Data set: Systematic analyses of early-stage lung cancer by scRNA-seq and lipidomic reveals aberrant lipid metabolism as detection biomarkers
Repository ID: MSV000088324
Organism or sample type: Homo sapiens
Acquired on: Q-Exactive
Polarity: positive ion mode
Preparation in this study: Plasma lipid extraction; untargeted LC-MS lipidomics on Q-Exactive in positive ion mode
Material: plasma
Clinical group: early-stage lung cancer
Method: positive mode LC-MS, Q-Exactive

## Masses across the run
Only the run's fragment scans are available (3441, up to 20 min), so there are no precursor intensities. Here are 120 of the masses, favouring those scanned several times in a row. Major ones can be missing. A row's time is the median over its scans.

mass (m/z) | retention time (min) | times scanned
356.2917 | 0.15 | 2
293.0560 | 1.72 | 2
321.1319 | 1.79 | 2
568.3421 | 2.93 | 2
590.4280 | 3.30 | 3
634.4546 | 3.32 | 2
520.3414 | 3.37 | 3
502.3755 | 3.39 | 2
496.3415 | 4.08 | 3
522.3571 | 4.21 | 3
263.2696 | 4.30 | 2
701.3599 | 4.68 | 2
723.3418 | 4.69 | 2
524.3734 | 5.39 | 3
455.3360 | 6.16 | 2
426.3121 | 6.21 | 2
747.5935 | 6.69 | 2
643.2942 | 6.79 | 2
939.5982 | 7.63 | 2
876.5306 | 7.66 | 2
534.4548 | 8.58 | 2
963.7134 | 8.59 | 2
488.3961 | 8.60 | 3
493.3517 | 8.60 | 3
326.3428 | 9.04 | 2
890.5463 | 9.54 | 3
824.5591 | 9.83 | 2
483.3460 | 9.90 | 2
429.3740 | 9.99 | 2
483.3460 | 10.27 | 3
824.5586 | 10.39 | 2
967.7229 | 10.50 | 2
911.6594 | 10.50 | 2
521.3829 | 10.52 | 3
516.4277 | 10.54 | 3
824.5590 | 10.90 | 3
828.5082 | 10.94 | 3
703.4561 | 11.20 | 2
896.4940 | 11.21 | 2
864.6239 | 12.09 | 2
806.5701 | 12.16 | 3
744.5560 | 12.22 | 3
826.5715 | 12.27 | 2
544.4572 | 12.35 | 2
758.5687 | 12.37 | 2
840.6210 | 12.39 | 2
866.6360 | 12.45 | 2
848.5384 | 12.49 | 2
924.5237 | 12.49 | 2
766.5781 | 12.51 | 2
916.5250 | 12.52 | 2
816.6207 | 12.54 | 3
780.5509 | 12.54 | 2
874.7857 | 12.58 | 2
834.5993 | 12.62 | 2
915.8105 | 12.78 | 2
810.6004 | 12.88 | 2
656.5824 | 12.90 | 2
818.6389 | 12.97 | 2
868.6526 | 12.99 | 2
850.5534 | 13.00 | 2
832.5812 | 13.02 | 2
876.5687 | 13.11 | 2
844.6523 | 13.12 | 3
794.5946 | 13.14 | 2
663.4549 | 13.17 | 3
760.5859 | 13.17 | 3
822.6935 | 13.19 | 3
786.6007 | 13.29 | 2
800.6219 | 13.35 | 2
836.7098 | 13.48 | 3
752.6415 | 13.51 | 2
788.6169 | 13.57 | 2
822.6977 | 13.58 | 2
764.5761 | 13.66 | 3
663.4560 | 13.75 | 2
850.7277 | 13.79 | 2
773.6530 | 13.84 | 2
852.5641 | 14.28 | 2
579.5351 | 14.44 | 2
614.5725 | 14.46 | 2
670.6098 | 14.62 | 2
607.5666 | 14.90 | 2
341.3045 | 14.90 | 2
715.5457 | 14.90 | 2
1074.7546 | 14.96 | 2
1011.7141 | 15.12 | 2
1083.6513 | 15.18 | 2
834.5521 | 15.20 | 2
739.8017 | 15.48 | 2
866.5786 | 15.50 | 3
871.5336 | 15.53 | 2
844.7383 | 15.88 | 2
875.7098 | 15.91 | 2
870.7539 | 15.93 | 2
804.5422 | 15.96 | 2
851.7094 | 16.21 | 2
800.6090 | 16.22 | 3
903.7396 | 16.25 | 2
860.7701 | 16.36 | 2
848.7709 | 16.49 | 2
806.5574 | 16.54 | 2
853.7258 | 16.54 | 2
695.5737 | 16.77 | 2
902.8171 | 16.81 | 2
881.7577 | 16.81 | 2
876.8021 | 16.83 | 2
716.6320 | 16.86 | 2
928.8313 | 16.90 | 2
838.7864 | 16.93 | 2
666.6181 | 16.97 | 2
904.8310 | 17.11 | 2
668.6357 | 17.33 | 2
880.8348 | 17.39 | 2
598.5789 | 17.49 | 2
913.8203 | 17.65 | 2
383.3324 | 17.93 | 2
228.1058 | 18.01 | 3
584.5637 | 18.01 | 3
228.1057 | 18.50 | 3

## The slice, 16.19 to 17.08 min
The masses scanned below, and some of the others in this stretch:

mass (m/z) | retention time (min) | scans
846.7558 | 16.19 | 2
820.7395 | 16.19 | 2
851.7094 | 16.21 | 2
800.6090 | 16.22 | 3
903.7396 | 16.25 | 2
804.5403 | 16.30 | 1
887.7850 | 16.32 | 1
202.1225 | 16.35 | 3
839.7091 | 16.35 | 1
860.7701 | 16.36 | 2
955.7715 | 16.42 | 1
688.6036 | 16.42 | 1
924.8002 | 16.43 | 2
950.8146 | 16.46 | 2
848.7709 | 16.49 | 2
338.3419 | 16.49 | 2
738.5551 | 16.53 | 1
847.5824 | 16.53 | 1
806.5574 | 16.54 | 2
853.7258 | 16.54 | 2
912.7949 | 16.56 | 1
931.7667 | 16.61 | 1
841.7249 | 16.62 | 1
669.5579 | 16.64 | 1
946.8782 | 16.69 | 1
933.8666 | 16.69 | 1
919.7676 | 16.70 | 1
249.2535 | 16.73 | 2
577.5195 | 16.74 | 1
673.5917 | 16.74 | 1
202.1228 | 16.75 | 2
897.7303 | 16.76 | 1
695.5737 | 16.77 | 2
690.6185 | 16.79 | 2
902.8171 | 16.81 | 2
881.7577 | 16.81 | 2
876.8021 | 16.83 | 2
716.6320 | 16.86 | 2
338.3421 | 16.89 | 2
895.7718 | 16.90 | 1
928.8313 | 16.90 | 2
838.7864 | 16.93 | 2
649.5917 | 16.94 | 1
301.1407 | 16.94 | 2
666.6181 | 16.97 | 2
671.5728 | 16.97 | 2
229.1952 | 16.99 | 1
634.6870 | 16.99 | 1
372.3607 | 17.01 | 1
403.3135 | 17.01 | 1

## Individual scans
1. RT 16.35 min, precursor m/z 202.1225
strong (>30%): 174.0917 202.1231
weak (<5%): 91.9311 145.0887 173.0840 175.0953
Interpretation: Tentatively 6-ethoxy-2,4-dimethylquinoline, CCOc1ccc2nc(C)cc(C)c2c1 (C13H15NO, [M+H]+). Estimated probability 0.66.
Assigned peaks:
  174.0917 = C11H12NO+ loss of C2H4
  202.1231 = C13H16NO+ (precursor)
Candidates for C13H15NO [M+H]+, with the chance of each:
  6-ethoxy-2,4-dimethylquinoline, CCOc1ccc2nc(C)cc(C)c2c1: 66%
  other: 34%

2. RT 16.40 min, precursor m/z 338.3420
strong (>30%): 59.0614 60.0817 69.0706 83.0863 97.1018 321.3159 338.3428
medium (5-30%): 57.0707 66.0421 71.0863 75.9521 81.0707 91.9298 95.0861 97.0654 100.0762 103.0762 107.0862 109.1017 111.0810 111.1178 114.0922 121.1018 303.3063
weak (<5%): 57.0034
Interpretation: Likely formula C22H43NO ([M+H]+, ion C22H44NO+). Estimated probability 0.81.
Assigned peaks:
  57.0707 = C4H9+
  60.0817 = C3H10N+
  69.0706 = C5H9+
  71.0863 = C5H11+
  81.0707 = C6H9+
  83.0863 = C6H11+
  95.0861 = C7H11+
  97.0654 = C6H9O+
  97.1018 = C7H13+
  100.0762 = C5H10NO+
  107.0862 = C8H11+
  109.1017 = C8H13+
  111.0810 = C7H11O+
  111.1178 = C8H15+
  114.0922 = C6H12NO+
  121.1018 = C9H13+
  303.3063 = C22H39+ loss of H2O + NH3
  321.3159 = C22H41O+ loss of NH3
  338.3428 = C22H44NO+ (precursor)

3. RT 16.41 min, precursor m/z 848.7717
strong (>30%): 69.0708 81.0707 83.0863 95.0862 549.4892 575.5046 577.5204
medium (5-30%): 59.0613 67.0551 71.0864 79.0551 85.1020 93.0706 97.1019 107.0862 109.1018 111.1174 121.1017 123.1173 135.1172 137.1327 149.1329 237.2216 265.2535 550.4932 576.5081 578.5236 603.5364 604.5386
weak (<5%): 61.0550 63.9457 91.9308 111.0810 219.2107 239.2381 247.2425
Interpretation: Level 3: TG 50:2 | C53H98O6 | [M+NH4]+.
Assigned peaks:
  67.0551 = C5H7+
  69.0708 = C5H9+
  71.0864 = C5H11+
  79.0551 = C6H7+
  81.0707 = C6H9+
  83.0863 = C6H11+
  85.1020 = C6H13+
  93.0706 = C7H9+
  95.0862 = C7H11+
  97.1019 = C7H13+
  107.0862 = C8H11+
  109.1018 = C8H13+
  111.1174 = C8H15+
  121.1017 = C9H13+
  123.1173 = C9H15+
  135.1172 = C10H15+
  137.1327 = C10H17+
  149.1329 = C11H17+
  237.2216 = C16H29O+
  265.2535 = C18H33O+
  549.4892 = C35H65O4+
  575.5046 = C37H67O4+
  577.5204 = C37H69O4+
  603.5364 = C39H71O4+

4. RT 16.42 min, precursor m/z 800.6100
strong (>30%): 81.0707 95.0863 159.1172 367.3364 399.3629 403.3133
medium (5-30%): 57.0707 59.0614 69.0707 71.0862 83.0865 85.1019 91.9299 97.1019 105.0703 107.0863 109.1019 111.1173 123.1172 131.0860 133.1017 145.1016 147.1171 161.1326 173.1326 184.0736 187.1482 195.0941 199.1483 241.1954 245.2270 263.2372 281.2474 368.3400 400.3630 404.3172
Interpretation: Fragments with one fitting formula: 145.1016 C11H13+, 133.1017 C10H13+, 131.0860 C10H11+, 123.1172 C9H15+, 111.1173 C8H15+, 109.1019 C8H13+, 107.0863 C8H11+, 105.0703 C8H9+, 97.1019 C7H13+, 95.0863 C7H11+, 85.1019 C6H13+, 83.0865 C6H11+, 81.0707 C6H9+, 71.0862 C5H11+, 69.0707 C5H9+, 59.0614 C2H7N2+, 57.0707 C4H9+.

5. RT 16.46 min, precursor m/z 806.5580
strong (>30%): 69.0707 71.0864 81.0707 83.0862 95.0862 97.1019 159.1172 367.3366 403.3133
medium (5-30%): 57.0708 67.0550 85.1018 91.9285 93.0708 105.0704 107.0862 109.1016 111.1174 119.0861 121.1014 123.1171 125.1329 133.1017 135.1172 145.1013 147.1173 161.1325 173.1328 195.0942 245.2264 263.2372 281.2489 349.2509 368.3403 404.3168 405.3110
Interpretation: Fragments with one fitting formula: 147.1173 C11H15+, 135.1172 C10H15+, 133.1017 C10H13+, 125.1329 C9H17+, 121.1014 C9H13+, 119.0861 C9H11+, 111.1174 C8H15+, 109.1016 C8H13+, 107.0862 C8H11+, 105.0704 C8H9+, 97.1019 C7H13+, 95.0862 C7H11+, 93.0708 C7H9+, 85.1018 C6H13+, 83.0862 C6H11+, 81.0707 C6H9+, 71.0864 C5H11+, 69.0707 C5H9+, 67.0550 C5H7+, 57.0708 C4H9+.

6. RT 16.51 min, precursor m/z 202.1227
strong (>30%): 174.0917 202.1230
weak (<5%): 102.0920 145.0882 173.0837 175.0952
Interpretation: Tentatively 6-ethoxy-2,4-dimethylquinoline, CCOc1ccc2nc(C)cc(C)c2c1 (C13H15NO, [M+H]+). Estimated probability 0.66.
Assigned peaks:
  174.0917 = C11H12NO+ loss of C2H4
  202.1230 = C13H16NO+ (precursor)
Candidates for C13H15NO [M+H]+, with the chance of each:
  6-ethoxy-2,4-dimethylquinoline, CCOc1ccc2nc(C)cc(C)c2c1: 66%
  other: 34%

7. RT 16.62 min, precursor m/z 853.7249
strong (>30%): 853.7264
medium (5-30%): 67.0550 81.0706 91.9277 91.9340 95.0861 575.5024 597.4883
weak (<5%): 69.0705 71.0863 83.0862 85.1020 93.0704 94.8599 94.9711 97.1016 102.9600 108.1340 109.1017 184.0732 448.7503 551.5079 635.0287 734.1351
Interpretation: This mass peaks at the same time as that of scan 3, and the two masses fit one molecule, C53H98O6, as [M+NH4]+ there and [M+Na]+ here. So this ion is probably C53H98NaO6+.
Assigned peaks:
  67.0550 = C5H7+
  69.0705 = C5H9+
  71.0863 = C5H11+
  81.0706 = C6H9+
  83.0862 = C6H11+
  85.1020 = C6H13+
  93.0704 = C7H9+
  95.0861 = C7H11+
  97.1016 = C7H13+
  109.1017 = C8H13+
  597.4883 = C37H66NaO4+
  853.7264 = C53H98NaO6+ (precursor)

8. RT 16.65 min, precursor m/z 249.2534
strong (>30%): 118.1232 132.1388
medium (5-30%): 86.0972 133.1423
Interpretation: Fragments with one fitting formula: 132.1388 C7H18NO+, 118.1232 C6H16NO+.

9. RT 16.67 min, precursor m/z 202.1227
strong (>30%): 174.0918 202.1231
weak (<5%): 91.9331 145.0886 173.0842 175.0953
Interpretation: Tentatively 6-ethoxy-2,4-dimethylquinoline, CCOc1ccc2nc(C)cc(C)c2c1 (C13H15NO, [M+H]+). Estimated probability 0.66.
Assigned peaks:
  174.0918 = C11H12NO+ loss of C2H4
  202.1231 = C13H16NO+ (precursor)
Candidates for C13H15NO [M+H]+, with the chance of each:
  6-ethoxy-2,4-dimethylquinoline, CCOc1ccc2nc(C)cc(C)c2c1: 66%
  other: 34%

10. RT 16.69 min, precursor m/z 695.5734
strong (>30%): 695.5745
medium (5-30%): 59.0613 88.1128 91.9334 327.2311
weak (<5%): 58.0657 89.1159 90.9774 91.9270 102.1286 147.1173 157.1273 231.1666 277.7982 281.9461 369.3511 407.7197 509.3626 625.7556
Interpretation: The ion is C47H76NaO2+. This scan alone may not settle the call.

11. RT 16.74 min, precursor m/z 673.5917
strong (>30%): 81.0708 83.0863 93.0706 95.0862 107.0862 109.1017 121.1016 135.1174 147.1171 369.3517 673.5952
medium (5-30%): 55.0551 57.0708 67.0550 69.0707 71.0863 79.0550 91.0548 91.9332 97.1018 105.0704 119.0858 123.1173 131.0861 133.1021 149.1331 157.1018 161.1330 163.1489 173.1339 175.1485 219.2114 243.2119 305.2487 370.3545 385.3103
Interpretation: Likely the lipid CE 20:4 (C47H76O2, [M+H]+). Estimated probability 0.83.
Assigned peaks:
  55.0551 = C4H7+
  57.0708 = C4H9+
  67.0550 = C5H7+
  69.0707 = C5H9+
  71.0863 = C5H11+
  79.0550 = C6H7+
  81.0708 = C6H9+
  83.0863 = C6H11+
  91.0548 = C7H7+
  93.0706 = C7H9+
  95.0862 = C7H11+
  97.1018 = C7H13+
  105.0704 = C8H9+
  107.0862 = C8H11+
  109.1017 = C8H13+
  119.0858 = C9H11+
  121.1016 = C9H13+
  123.1173 = C9H15+
  131.0861 = C10H11+
  133.1021 = C10H13+
  135.1174 = C10H15+
  147.1171 = C11H15+
  149.1331 = C11H17+
  157.1018 = C12H13+
  161.1330 = C12H17+
  163.1489 = C12H19+
  173.1339 = C13H17+
  175.1485 = C13H19+
  219.2114 = C16H27+
  243.2119 = C18H27+
  305.2487 = C20H33O2+
  369.3517 = C27H45+
  385.3103 = C26H41O2+
  673.5952 = C47H77O2+ (precursor)

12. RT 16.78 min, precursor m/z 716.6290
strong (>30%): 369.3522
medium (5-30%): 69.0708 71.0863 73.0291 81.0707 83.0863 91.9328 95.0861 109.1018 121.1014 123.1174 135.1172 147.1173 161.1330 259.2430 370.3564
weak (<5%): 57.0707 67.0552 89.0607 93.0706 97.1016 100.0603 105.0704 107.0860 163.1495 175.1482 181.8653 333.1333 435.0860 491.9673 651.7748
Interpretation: Tentatively the lipid CE 22:5 (C49H78O2, [M+NH4]+). Estimated probability 0.63.
Assigned peaks:
  69.0708 = C5H9+
  71.0863 = C5H11+
  73.0291 = C3H5O2+
  81.0707 = C6H9+
  83.0863 = C6H11+
  93.0706 = C7H9+
  95.0861 = C7H11+
  107.0860 = C8H11+
  109.1018 = C8H13+
  121.1014 = C9H13+
  123.1174 = C9H15+
  135.1172 = C10H15+
  147.1173 = C11H15+
  161.1330 = C12H17+
  175.1482 = C13H19+
  259.2430 = C19H31+
  369.3522 = C27H45+

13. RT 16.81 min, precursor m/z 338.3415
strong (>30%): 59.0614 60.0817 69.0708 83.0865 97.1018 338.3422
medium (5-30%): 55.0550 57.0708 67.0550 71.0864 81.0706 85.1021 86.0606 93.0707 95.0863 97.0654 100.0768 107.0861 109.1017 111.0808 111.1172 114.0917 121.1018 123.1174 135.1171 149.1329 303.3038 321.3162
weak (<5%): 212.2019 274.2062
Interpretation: Likely formula C22H43NO ([M+H]+, ion C22H44NO+). Estimated probability 0.81.
Assigned peaks:
  55.0550 = C4H7+
  57.0708 = C4H9+
  60.0817 = C3H10N+
  67.0550 = C5H7+
  69.0708 = C5H9+
  71.0864 = C5H11+
  81.0706 = C6H9+
  83.0865 = C6H11+
  85.1021 = C6H13+
  86.0606 = C4H8NO+
  93.0707 = C7H9+
  95.0863 = C7H11+
  97.0654 = C6H9O+
  97.1018 = C7H13+
  100.0768 = C5H10NO+
  107.0861 = C8H11+
  109.1017 = C8H13+
  111.0808 = C7H11O+
  111.1172 = C8H15+
  114.0917 = C6H12NO+
  121.1018 = C9H13+
  123.1174 = C9H15+
  135.1171 = C10H15+
  149.1329 = C11H17+
  212.2019 = C13H26NO+ loss of C9H18
  303.3038 = C22H39+ loss of H2O + NH3
  321.3162 = C22H41O+ loss of NH3
  338.3422 = C22H44NO+ (precursor)

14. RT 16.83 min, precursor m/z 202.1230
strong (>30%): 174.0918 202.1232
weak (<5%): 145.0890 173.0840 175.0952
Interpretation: Tentatively 6-ethoxy-2,4-dimethylquinoline, CCOc1ccc2nc(C)cc(C)c2c1 (C13H15NO, [M+H]+). Estimated probability 0.67.
Assigned peaks:
  174.0918 = C11H12NO+ loss of C2H4
  202.1232 = C13H16NO+ (precursor)
Candidates for C13H15NO [M+H]+, with the chance of each:
  6-ethoxy-2,4-dimethylquinoline, CCOc1ccc2nc(C)cc(C)c2c1: 67%
  other: 33%

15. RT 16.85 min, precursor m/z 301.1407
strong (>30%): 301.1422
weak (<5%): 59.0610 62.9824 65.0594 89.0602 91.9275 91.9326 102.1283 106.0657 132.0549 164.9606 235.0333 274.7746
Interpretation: Fragments with one fitting formula: 106.0657 C7H8N+, 102.1283 C6H16N+, 89.0602 C4H9O2+, 59.0610 C2H7N2+. Possible markers: 89.0602 (polyethylene glycol unit).

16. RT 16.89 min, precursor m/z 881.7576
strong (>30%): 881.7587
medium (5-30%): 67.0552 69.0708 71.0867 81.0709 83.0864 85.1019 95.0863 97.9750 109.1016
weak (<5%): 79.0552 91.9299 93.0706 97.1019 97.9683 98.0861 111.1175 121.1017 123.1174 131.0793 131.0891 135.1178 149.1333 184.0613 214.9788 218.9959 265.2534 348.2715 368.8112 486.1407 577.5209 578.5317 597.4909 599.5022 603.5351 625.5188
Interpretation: Likely formula C55H102O6 ([M+Na]+, ion C55H102NaO6+). Estimated probability 0.89.
Assigned peaks:
  67.0552 = C5H7+
  69.0708 = C5H9+
  71.0867 = C5H11+
  79.0552 = C6H7+
  81.0709 = C6H9+
  83.0864 = C6H11+
  85.1019 = C6H13+
  93.0706 = C7H9+
  95.0863 = C7H11+
  97.1019 = C7H13+
  109.1016 = C8H13+
  111.1175 = C8H15+
  121.1017 = C9H13+
  123.1174 = C9H15+
  135.1178 = C10H15+
  149.1333 = C11H17+
  597.4909 = C37H66NaO4+
  625.5188 = C39H70NaO4+
  881.7587 = C55H102NaO6+ (precursor)

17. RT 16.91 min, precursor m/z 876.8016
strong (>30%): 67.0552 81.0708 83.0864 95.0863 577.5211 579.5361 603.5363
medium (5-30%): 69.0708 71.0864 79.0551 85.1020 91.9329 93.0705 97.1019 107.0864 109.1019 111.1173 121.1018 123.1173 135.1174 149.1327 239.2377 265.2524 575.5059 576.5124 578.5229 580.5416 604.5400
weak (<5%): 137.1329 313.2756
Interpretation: Elutes with scan 16, and together they fit one molecule, C55H102O6, as [M+Na]+ there and [M+NH4]+ here. Lipid: TG 52:2 (C55H102O6, [M+NH4]+).
Assigned peaks:
  67.0552 = C5H7+
  69.0708 = C5H9+
  71.0864 = C5H11+
  79.0551 = C6H7+
  81.0708 = C6H9+
  83.0864 = C6H11+
  85.1020 = C6H13+
  93.0705 = C7H9+
  95.0863 = C7H11+
  97.1019 = C7H13+
  107.0864 = C8H11+
  109.1019 = C8H13+
  111.1173 = C8H15+
  121.1018 = C9H13+
  123.1173 = C9H15+
  135.1174 = C10H15+
  137.1329 = C10H17+
  149.1327 = C11H17+
  239.2377 = C16H31O+
  265.2524 = C18H33O+
  575.5059 = C37H67O4+
  577.5211 = C37H69O4+
  579.5361 = C37H71O4+
  603.5363 = C39H71O4+

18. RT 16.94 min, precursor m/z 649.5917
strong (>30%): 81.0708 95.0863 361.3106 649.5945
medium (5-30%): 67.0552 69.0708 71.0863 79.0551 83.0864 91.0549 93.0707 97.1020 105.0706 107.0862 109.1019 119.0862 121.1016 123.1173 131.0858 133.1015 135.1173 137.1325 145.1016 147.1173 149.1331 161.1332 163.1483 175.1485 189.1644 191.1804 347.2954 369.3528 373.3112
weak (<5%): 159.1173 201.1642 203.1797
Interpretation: Tentatively the lipid CE 18:2 (C45H76O2, [M+H]+). Estimated probability 0.54.
Assigned peaks:
  67.0552 = C5H7+
  69.0708 = C5H9+
  71.0863 = C5H11+
  79.0551 = C6H7+
  81.0708 = C6H9+
  83.0864 = C6H11+
  91.0549 = C7H7+
  93.0707 = C7H9+
  95.0863 = C7H11+
  97.1020 = C7H13+
  105.0706 = C8H9+
  107.0862 = C8H11+
  109.1019 = C8H13+
  119.0862 = C9H11+
  121.1016 = C9H13+
  123.1173 = C9H15+
  131.0858 = C10H11+
  133.1015 = C10H13+
  135.1173 = C10H15+
  137.1325 = C10H17+
  145.1016 = C11H13+
  147.1173 = C11H15+
  149.1331 = C11H17+
  159.1173 = C12H15+
  161.1332 = C12H17+
  163.1483 = C12H19+
  175.1485 = C13H19+
  189.1644 = C14H21+
  191.1804 = C14H23+
  201.1642 = C15H21+
  203.1797 = C15H23+
  347.2954 = C23H39O2+
  361.3106 = C24H41O2+
  369.3528 = C27H45+
  373.3112 = C25H41O2+
  649.5945 = C45H77O2+ (precursor)

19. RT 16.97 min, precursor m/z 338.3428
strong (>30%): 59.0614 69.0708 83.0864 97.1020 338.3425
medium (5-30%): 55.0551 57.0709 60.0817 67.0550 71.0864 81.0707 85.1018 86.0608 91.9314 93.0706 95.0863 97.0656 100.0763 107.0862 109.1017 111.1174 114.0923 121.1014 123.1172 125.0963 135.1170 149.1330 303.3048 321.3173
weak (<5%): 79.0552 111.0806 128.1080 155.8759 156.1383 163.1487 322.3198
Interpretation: Likely formula C22H43NO ([M+H]+, ion C22H44NO+). Estimated probability 0.80.
Assigned peaks:
  55.0551 = C4H7+
  57.0709 = C4H9+
  60.0817 = C3H10N+
  67.0550 = C5H7+
  69.0708 = C5H9+
  71.0864 = C5H11+
  79.0552 = C6H7+
  81.0707 = C6H9+
  83.0864 = C6H11+
  85.1018 = C6H13+
  86.0608 = C4H8NO+
  93.0706 = C7H9+
  95.0863 = C7H11+
  97.0656 = C6H9O+
  97.1020 = C7H13+
  100.0763 = C5H10NO+
  107.0862 = C8H11+
  109.1017 = C8H13+
  111.0806 = C7H11O+
  111.1174 = C8H15+
  114.0923 = C6H12NO+
  121.1014 = C9H13+
  123.1172 = C9H15+
  125.0963 = C8H13O+
  128.1080 = C7H14NO+
  135.1170 = C10H15+
  149.1330 = C11H17+
  156.1383 = C9H18NO+ loss of C13H26
  163.1487 = C12H19+
  303.3048 = C22H39+ loss of H2O + NH3
  321.3173 = C22H41O+ loss of NH3
  338.3425 = C22H44NO+ (precursor)

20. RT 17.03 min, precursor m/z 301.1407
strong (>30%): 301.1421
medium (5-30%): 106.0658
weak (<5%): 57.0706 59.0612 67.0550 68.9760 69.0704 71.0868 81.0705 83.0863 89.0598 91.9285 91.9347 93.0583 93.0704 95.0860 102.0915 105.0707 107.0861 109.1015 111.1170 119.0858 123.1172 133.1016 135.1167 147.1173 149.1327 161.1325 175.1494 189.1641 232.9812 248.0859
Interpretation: Tentative composition C16H22NaO4+. This scan alone may not settle the call. Estimated probability 0.74.
Assigned peaks:
  57.0706 = C4H9+
  67.0550 = C5H7+
  69.0704 = C5H9+
  71.0868 = C5H11+
  81.0705 = C6H9+
  83.0863 = C6H11+
  93.0704 = C7H9+
  95.0860 = C7H11+
  105.0707 = C8H9+ loss of C8H13NaO4
  107.0861 = C8H11+ loss of C8H11NaO4
  109.1015 = C8H13+ loss of C8H9NaO4
  111.1170 = C8H15+ loss of C8H7NaO4
  119.0858 = C9H11+ loss of C7H11NaO4
  123.1172 = C9H15+ loss of C7H7NaO4
  133.1016 = C10H13+ loss of C6H9NaO4
  135.1167 = C10H15+ loss of C6H7NaO4
  147.1173 = C11H15+ loss of C5H7NaO4
  149.1327 = C11H17+ loss of C5H5NaO4
  161.1325 = C12H17+ loss of C4H5NaO4
  175.1494 = C13H19+ loss of C3H3NaO4
  189.1641 = C14H21+ loss of C2HNaO4
  301.1421 = C16H22NaO4+ (precursor)

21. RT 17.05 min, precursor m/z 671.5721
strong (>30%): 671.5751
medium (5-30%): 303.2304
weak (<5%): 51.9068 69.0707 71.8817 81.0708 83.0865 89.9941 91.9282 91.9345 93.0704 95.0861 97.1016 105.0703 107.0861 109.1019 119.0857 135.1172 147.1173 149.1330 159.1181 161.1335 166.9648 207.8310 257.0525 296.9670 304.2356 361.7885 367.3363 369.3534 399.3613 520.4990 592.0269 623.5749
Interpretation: Elutes with scan 18, and together they fit one molecule, C45H76O2, as [M+H]+ there and [M+Na]+ here. Tentatively the lipid CE 18:2 (C45H76O2, [M+Na]+). Estimated probability 0.51.
Assigned peaks:
  69.0707 = C5H9+
  81.0708 = C6H9+
  83.0865 = C6H11+
  93.0704 = C7H9+
  95.0861 = C7H11+
  97.1016 = C7H13+
  105.0703 = C8H9+
  107.0861 = C8H11+
  109.1019 = C8H13+
  119.0857 = C9H11+
  135.1172 = C10H15+
  147.1173 = C11H15+
  149.1330 = C11H17+
  159.1181 = C12H15+
  161.1335 = C12H17+
  303.2304 = C18H32NaO2+
  671.5751 = C45H76NaO2+ (precursor)

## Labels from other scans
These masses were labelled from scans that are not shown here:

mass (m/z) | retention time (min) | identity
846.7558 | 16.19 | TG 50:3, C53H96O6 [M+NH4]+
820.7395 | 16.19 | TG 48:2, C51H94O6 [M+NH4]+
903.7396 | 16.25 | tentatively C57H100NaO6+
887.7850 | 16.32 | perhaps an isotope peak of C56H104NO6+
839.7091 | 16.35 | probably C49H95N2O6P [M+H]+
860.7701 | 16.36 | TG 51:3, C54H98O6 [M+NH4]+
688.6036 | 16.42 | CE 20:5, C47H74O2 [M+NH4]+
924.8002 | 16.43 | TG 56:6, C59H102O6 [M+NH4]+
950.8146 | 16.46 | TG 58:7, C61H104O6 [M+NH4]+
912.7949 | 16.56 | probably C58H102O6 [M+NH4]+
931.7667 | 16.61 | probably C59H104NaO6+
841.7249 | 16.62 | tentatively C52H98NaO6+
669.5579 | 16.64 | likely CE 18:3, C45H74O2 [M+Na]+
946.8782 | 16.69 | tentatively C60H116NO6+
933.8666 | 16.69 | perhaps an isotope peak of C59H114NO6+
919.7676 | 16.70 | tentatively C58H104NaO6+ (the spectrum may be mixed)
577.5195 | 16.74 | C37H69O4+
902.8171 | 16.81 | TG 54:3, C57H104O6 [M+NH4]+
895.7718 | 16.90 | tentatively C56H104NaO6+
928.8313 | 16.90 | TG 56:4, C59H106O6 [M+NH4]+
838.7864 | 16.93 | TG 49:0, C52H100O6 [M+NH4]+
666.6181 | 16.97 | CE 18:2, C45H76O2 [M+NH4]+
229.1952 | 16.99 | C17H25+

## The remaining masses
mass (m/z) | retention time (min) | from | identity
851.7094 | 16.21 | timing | probably [M+Na]+ of the molecule that gives 846.7558 (TG 50:3)
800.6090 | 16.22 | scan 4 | unlabelled
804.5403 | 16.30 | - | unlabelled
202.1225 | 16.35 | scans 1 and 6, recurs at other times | tentatively 6-ethoxy-2,4-dimethylquinoline, C13H15NO [M+H]+ (perhaps background, or a peak's tail)
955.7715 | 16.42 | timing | probably [M+Na]+ of the molecule that gives 950.8146 (TG 58:7)
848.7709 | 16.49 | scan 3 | TG 50:2, C53H98O6 [M+NH4]+
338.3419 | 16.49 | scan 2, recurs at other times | probably C22H43NO [M+H]+ (perhaps background, or a peak's tail)
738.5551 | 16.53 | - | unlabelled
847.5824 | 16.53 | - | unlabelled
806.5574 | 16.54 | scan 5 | unlabelled
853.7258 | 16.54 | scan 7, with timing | probably [M+Na]+ of the molecule that gives 848.7709 (TG 50:2)
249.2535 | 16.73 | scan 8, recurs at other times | unlabelled (perhaps background, or a peak's tail)
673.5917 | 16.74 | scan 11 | likely CE 20:4, C47H76O2 [M+H]+
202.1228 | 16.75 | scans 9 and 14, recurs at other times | tentatively 6-ethoxy-2,4-dimethylquinoline, C13H15NO [M+H]+ (perhaps background, or a peak's tail)
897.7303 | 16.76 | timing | probably [M+K]+ of the molecule that gives 876.8021 (TG 52:2)
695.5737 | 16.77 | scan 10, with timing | probably [M+Na]+ of the molecule that gives 673.5917 (likely CE 20:4)
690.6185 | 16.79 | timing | probably [M+NH4]+ of the molecule that gives 673.5917 (likely CE 20:4)
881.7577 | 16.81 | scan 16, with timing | probably [M+Na]+ of the molecule that gives 876.8021 (TG 52:2)
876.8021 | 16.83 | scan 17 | TG 52:2, C55H102O6 [M+NH4]+
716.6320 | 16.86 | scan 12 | tentatively CE 22:5, C49H78O2 [M+NH4]+
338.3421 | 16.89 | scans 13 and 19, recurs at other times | probably C22H43NO [M+H]+ (perhaps background, or a peak's tail)
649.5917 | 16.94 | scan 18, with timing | probably [M+H]+ of the molecule that gives 666.6181 (CE 18:2)
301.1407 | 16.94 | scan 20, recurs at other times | tentatively C16H22NaO4+ (perhaps background, or a peak's tail)
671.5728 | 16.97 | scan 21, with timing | probably [M+Na]+ of the molecule that gives 666.6181 (CE 18:2)
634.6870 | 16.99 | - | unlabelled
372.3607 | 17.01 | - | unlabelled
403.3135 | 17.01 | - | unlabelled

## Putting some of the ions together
- At 16.19 min, 2 masses probably come from one molecule, TG 50:3 (C53H96O6): 846.7558 [M+NH4]+ and 851.7094 [M+Na]+.
- At 16.46 min, 2 masses probably come from one molecule, TG 58:7 (C61H104O6): 950.8146 [M+NH4]+ and 955.7715 [M+Na]+.
- At 16.49 min, 2 masses probably come from one molecule, TG 50:2 (C53H98O6): 848.7709 [M+NH4]+ and 853.7258 [M+Na]+.
- At 16.74 min, 3 masses probably come from one molecule, likely CE 20:4 (C47H76O2): 673.5917 [M+H]+, 695.5737 [M+Na]+ and 690.6185 [M+NH4]+.
- At 16.83 min, 3 masses probably come from one molecule, TG 52:2 (C55H102O6): 876.8021 [M+NH4]+, 881.7577 [M+Na]+ and 897.7303 [M+K]+.
- At 16.97 min, 3 masses probably come from one molecule, CE 18:2 (C45H76O2): 666.6181 [M+NH4]+, 649.5917 [M+H]+ and 671.5728 [M+Na]+.